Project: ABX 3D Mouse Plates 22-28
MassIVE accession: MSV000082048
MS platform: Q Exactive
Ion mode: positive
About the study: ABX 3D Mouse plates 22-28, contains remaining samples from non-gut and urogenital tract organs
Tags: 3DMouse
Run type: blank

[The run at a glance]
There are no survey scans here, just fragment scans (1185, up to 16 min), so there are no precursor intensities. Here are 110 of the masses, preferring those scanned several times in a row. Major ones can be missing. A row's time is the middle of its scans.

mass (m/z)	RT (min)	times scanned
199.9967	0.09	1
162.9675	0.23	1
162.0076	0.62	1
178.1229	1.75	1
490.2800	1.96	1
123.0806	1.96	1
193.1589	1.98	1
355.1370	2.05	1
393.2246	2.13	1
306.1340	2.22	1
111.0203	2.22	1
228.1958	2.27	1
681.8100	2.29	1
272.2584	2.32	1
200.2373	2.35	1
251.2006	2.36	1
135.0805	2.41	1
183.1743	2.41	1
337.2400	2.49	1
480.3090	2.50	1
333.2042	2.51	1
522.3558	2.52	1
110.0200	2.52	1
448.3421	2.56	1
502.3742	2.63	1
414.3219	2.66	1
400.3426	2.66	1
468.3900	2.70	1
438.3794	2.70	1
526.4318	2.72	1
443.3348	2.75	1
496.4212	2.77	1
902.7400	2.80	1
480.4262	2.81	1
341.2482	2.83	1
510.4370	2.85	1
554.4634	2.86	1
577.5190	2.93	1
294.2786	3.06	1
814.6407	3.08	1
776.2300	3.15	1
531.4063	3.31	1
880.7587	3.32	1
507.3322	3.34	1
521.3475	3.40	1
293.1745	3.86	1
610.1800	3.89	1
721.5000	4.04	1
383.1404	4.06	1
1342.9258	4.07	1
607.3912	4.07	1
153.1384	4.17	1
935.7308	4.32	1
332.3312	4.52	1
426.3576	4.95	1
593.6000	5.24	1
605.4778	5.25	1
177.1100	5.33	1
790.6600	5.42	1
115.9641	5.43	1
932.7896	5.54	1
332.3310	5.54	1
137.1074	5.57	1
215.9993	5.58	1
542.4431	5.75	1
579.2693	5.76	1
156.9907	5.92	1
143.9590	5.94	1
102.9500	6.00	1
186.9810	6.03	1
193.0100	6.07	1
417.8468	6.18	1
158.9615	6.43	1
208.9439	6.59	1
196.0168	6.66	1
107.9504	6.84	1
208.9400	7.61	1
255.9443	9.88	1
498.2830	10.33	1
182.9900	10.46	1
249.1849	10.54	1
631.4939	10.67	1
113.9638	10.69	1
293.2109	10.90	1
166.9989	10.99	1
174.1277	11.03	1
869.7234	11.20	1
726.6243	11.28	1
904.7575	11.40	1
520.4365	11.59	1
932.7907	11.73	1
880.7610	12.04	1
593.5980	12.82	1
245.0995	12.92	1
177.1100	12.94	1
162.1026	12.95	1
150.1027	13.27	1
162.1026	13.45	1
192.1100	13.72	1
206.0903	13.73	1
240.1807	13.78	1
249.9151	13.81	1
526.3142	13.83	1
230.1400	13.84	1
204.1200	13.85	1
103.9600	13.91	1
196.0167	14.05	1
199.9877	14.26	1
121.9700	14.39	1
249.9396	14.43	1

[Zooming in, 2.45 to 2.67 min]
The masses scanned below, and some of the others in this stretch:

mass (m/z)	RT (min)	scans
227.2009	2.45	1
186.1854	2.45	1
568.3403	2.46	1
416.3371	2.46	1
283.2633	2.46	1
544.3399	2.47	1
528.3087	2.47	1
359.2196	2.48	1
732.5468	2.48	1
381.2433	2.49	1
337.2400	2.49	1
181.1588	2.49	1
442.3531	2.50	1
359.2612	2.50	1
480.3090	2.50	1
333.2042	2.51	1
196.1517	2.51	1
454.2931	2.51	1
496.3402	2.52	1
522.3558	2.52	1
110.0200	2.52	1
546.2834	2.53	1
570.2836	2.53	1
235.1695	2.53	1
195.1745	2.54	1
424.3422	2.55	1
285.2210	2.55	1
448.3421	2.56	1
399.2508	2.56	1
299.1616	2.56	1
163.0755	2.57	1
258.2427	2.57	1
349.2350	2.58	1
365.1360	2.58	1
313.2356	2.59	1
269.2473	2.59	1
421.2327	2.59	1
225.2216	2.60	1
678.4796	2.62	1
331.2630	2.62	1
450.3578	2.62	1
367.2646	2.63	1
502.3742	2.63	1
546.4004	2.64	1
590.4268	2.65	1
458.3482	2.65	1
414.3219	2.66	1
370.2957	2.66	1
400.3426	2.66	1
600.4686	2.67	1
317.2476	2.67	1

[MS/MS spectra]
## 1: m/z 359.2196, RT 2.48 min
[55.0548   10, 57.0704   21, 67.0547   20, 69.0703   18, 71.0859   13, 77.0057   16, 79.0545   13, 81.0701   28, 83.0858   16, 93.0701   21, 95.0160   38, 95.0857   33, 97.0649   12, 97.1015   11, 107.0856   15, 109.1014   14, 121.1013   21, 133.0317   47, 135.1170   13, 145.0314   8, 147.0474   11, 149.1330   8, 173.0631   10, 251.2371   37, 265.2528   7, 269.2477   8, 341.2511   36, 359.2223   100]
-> Small ions: 121.1013 C9H13+, 95.0857 C7H11+, 93.0701 C7H9+, 81.0701 C6H9+, 57.0704 C4H9+.

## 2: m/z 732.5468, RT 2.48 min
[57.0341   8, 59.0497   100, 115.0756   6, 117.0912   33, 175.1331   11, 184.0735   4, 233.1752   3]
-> Peaks explained: 175.1331 C9H19O3+, 117.0912 C6H13O2+, 59.0497 C3H7O+, 57.0341 C3H5O+. C36H74O13, seen as [M+NH4]+; assigned to PPG (12), CC(O)COC(C)COC(C)COC(C)COC(C)COC(C)COC(C)COC(C)COC(C)COC(C)COC(C)COC(C)CO. Likely class: Organooxygen compounds.
Candidates for C36H74O13 [M+NH4]+, with the chance of each: PPG (12), CC(O)COC(C)COC(C)COC(C)COC(C)COC(C)COC(C)COC(C)COC(C)COC(C)COC(C)COC(C)CO: 95%; something else: 5%

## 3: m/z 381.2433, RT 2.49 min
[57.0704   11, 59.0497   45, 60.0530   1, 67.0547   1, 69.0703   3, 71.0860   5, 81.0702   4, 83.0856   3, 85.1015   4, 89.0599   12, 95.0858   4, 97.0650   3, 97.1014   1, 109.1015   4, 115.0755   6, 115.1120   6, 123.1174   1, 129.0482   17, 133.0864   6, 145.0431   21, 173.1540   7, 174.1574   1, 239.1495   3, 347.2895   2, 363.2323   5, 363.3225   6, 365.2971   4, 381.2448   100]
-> Neutral losses: H2O to 363.2323. Small ions: 173.1540 C10H21O2+, 115.1120 C7H15O+, 89.0599 C4H9O2+, 59.0497 C3H7O+, 57.0704 C4H9+.

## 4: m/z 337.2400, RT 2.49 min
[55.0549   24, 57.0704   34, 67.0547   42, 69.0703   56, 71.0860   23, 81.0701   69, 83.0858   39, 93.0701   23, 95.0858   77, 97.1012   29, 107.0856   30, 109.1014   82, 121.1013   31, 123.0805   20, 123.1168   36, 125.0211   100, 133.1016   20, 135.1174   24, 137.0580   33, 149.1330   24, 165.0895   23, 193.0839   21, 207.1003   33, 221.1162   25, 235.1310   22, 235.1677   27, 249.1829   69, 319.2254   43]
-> Small ions: 109.1014 C8H13+, 95.0858 C7H11+, 81.0701 C6H9+, 69.0703 C5H9+, 67.0547 C5H7+.

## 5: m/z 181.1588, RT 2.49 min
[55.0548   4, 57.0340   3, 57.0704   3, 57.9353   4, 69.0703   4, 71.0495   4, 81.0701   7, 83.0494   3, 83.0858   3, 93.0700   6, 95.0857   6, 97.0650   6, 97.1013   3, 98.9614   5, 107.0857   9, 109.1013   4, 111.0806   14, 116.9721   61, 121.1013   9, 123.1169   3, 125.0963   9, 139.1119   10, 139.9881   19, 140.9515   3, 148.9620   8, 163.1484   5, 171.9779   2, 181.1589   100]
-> Fragments: 139.1119 C9H15O+, 125.0963 C8H13O+, 111.0806 C7H11O+, 107.0857 C8H11+. C12H21O+; most likely C12H20O as [M+H]+. No structure assigned.

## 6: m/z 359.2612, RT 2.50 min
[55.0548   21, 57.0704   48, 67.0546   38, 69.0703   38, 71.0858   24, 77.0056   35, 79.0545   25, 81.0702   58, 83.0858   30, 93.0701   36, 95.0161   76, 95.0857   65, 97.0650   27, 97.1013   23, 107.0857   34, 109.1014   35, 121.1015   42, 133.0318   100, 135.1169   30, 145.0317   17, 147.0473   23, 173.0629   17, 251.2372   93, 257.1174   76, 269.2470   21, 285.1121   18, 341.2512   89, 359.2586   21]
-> Formula candidates: C20H39O3S+, score 0.63. Neutral losses: H2O to 341.2512. Small ions: 121.1015 C9H13+, 95.0857 C7H11+, 81.0702 C6H9+, 69.0703 C5H9+, 57.0704 C4H9+.

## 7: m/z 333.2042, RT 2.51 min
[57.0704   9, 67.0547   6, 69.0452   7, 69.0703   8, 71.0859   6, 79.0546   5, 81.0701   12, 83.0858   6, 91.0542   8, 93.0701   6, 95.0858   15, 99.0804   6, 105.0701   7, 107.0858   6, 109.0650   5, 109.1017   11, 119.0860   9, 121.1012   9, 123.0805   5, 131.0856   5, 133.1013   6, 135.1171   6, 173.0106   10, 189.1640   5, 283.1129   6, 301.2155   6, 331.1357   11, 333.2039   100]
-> C18H30NaO4+; most likely C18H30O4 as [M+Na]+. No structure assigned.

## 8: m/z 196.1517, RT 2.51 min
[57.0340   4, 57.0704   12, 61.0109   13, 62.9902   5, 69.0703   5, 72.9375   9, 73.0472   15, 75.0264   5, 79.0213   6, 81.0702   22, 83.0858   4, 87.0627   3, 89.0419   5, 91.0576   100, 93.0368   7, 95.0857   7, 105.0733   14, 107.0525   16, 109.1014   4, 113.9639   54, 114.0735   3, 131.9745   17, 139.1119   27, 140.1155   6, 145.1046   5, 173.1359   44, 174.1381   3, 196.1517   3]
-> Not annotated.

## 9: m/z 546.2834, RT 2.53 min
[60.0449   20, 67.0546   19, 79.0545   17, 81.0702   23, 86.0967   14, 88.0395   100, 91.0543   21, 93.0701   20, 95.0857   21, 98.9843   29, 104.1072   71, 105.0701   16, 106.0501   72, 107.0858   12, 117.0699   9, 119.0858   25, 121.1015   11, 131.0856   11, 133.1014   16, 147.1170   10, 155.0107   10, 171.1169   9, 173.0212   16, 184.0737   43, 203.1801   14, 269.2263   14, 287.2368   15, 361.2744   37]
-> A weak lead: LPS 20:4, C26H44NO9P, [M+H]+.

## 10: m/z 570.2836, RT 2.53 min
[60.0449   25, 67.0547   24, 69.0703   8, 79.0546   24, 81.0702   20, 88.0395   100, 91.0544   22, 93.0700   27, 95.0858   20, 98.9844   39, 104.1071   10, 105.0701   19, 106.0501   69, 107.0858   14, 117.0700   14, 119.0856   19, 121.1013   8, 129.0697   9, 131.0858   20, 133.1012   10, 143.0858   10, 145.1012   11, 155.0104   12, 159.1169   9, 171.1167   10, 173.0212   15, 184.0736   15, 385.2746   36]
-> A weak lead: LPS 22:6, C28H44NO9P, [M+H]+.

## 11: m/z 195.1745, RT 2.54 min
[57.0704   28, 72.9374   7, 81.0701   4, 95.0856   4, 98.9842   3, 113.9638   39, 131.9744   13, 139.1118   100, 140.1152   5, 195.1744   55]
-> C13H23O+; most likely C13H22O as [M+H]+. No structure assigned.

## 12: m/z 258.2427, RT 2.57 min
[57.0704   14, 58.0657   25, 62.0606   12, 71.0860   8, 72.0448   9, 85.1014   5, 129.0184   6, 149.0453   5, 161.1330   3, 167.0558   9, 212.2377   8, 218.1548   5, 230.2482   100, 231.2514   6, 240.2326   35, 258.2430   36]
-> C15H32NO2+; most likely C15H31NO2 as [M+H]+. No structure assigned.
Candidates for C15H31NO2 [M+H]+, with the chance of each: CCCCCCCCCCCCN(C=O)CCO (in silico): 20%; something else: 80%

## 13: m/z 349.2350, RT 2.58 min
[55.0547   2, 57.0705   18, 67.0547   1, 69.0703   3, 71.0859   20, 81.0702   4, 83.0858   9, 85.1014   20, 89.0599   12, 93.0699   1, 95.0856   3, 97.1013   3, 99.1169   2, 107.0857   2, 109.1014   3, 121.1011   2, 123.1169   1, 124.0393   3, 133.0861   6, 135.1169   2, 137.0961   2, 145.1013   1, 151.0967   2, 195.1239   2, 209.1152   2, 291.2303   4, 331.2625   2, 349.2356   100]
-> C19H34NaO4+; most likely C19H34O4 as [M+Na]+. No structure assigned.

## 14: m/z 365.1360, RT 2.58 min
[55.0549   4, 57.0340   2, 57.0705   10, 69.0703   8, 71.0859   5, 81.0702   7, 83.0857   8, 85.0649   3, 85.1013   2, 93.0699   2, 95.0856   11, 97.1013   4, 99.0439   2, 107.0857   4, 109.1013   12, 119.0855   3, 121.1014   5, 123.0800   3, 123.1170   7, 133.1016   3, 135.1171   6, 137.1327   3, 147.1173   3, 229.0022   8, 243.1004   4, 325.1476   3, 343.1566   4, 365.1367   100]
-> Best ion formula, uncertain: C20H22NaO5+.

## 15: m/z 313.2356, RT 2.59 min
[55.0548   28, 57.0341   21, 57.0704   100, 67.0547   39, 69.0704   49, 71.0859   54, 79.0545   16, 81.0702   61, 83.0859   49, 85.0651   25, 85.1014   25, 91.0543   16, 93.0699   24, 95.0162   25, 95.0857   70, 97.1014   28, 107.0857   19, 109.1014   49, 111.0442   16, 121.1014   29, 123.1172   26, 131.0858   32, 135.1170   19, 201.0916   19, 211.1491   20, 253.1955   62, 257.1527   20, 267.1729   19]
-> Composition C18H33O4+; not identified further.

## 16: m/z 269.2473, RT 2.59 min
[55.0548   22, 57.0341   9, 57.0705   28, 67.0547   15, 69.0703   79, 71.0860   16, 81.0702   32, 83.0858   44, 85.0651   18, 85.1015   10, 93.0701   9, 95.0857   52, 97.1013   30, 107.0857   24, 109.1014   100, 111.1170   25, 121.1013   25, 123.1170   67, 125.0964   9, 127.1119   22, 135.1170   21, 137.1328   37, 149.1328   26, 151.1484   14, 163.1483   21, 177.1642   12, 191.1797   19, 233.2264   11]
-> Peaks explained: 137.1328 C10H17+, 123.1170 C9H15+, 109.1014 C8H13+, 95.0857 C7H11+, 83.0858 C6H11+, 69.0703 C5H9+. C17H33O2+; most likely C17H32O2 as [M+H]+. No structure assigned.
Candidates for C17H32O2 [M+H]+, with the chance of each: CC(O)CC1C(C)(O)CCC2C(C)(C)CCCC21C: 16%; something else: 84%

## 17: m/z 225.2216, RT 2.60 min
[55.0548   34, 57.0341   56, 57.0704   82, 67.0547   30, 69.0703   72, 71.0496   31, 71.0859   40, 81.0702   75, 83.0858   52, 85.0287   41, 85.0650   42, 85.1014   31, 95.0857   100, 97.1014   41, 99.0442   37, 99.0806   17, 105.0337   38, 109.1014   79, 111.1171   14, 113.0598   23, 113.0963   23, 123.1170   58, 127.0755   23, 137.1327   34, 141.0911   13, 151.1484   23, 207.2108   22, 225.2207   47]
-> Peaks explained: 123.1170 C9H15+, 109.1014 C8H13+, 95.0857 C7H11+, 81.0702 C6H9+, 69.0703 C5H9+, 57.0704 C4H9+. Composition C15H29O+; not identified further.

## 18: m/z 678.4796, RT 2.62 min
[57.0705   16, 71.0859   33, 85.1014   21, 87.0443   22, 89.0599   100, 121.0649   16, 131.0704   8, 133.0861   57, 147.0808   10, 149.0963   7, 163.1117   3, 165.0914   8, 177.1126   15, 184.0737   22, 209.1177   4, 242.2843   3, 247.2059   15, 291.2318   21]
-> C35H68NO11+; most likely C35H64O11 as [M+NH4]+. No structure assigned. Likely class: Phenol ethers.
Candidates for C35H64O11 [M+NH4]+, with the chance of each: CCCCCCCCCc1ccc(OCCOCCOCCOCCOCCOCCOCCOCCOCCOCCO)cc1: 29%; CCCCCCC(C)(C)c1ccc(OCCOCCOCCOCCOCCOCCOCCOCCOCCOCCO)cc1: 14%; CC(C)C(C)CC(C)(C)c1ccc(OCCOCCOCCOCCOCCOCCOCCOCCOCCOCCO)cc1: 6%; CC(C)CCCCCCc1ccc(OCCOCCOCCOCCOCCOCCOCCOCCOCCOCCO)cc1: 3%; something else: 48%

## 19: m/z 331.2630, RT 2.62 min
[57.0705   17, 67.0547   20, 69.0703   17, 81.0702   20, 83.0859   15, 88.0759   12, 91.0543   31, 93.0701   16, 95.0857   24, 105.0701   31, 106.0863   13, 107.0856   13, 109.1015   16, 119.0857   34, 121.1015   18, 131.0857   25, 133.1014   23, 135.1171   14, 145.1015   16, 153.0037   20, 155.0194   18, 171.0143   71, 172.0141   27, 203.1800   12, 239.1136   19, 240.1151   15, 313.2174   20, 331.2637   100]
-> Assigned ions: 131.0857 C10H11+, 119.0857 C9H11+, 105.0701 C8H9+, 91.0543 C7H7+. Composition C22H35O2+; not identified further.

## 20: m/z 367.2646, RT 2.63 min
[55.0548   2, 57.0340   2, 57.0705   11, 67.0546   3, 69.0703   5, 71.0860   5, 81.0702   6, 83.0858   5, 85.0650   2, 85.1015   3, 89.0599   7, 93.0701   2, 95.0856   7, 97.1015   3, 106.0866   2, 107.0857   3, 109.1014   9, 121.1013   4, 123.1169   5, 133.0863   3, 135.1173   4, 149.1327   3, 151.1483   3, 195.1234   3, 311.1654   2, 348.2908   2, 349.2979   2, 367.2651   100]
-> Small ions: 109.1014 C8H13+, 95.0856 C7H11+, 89.0599 C4H9O2+, 81.0702 C6H9+, 57.0705 C4H9+.

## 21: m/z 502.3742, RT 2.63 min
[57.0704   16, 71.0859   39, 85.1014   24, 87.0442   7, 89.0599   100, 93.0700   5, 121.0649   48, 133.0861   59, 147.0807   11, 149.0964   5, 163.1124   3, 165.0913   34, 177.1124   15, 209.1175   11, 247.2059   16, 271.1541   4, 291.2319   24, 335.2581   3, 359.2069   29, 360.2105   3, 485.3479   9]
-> Composition C27H52NO7+; not identified further. Likely class: Benzene and substituted derivatives.

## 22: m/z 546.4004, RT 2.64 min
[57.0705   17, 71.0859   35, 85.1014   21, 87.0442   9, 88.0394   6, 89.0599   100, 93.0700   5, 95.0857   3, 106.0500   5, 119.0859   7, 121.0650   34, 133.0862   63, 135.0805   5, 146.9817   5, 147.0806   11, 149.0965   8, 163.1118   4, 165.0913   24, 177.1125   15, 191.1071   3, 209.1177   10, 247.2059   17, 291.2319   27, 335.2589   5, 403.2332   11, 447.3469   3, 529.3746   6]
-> Composition C29H56NO8+; not identified further. Likely class: Benzene and substituted derivatives.

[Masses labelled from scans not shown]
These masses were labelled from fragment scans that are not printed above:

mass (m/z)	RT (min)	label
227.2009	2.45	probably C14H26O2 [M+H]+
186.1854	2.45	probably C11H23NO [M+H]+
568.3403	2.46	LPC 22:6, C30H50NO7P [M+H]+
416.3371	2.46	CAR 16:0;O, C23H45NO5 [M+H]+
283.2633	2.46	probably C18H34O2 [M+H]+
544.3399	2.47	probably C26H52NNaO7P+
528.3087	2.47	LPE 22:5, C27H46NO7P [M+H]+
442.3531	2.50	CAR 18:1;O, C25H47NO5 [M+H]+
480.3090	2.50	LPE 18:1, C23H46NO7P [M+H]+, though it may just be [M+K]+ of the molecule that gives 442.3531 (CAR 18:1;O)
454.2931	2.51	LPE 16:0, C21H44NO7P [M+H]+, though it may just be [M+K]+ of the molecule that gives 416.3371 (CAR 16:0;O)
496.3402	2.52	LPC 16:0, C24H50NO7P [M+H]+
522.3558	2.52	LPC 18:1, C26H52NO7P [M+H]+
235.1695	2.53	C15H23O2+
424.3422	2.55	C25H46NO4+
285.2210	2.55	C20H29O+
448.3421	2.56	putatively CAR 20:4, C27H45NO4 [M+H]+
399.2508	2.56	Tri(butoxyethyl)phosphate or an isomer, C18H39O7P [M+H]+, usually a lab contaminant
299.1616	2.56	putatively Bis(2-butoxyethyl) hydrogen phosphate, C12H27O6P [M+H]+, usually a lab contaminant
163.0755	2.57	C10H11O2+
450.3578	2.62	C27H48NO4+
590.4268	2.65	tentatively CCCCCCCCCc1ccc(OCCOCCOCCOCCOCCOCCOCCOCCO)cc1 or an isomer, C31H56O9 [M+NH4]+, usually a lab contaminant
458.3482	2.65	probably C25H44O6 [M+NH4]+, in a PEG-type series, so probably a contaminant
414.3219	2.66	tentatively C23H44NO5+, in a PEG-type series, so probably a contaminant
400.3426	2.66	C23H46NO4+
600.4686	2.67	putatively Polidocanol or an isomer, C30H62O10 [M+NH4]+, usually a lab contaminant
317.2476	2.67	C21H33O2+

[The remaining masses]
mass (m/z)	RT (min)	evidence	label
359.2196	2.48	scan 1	no label
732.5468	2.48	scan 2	PPG (12), C36H74O13 [M+NH4]+, usually a lab contaminant
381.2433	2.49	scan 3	no label
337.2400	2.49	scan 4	no label
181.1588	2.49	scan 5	probably C12H20O [M+H]+
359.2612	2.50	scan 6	no label
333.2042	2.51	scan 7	probably C18H30O4 [M+Na]+
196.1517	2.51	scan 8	no label
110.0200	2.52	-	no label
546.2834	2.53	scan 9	tentatively LPS 20:4, C26H44NO9P [M+H]+
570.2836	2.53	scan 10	tentatively LPS 22:6, C28H44NO9P [M+H]+
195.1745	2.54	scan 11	probably C13H22O [M+H]+
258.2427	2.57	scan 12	probably C15H31NO2 [M+H]+
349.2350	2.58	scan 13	probably C19H34O4 [M+Na]+
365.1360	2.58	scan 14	tentatively C20H22NaO5+
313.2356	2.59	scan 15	C18H33O4+
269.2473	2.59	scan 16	probably C17H32O2 [M+H]+
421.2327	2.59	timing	probably [M+Na]+ of the molecule that gives 399.2508 (Tri(butoxyethyl)phosphate or an isomer), usually a lab contaminant
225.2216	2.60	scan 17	C15H29O+
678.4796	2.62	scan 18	probably C35H64O11 [M+NH4]+
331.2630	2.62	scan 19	C22H35O2+
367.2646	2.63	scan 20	no label
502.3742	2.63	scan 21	C27H52NO7+, in a PEG-type series, so probably a contaminant
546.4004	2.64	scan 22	C29H56NO8+, in a PEG-type series, so probably a contaminant
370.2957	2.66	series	likely a PEG-type polymer or detergent, in a series 44.026 Da apart in neutral mass

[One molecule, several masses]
- At 2.56 min, 2 masses probably come from one molecule, Tri(butoxyethyl)phosphate or an isomer (C18H39O7P), usually a lab contaminant: 399.2508 [M+H]+ and 421.2327 [M+Na]+.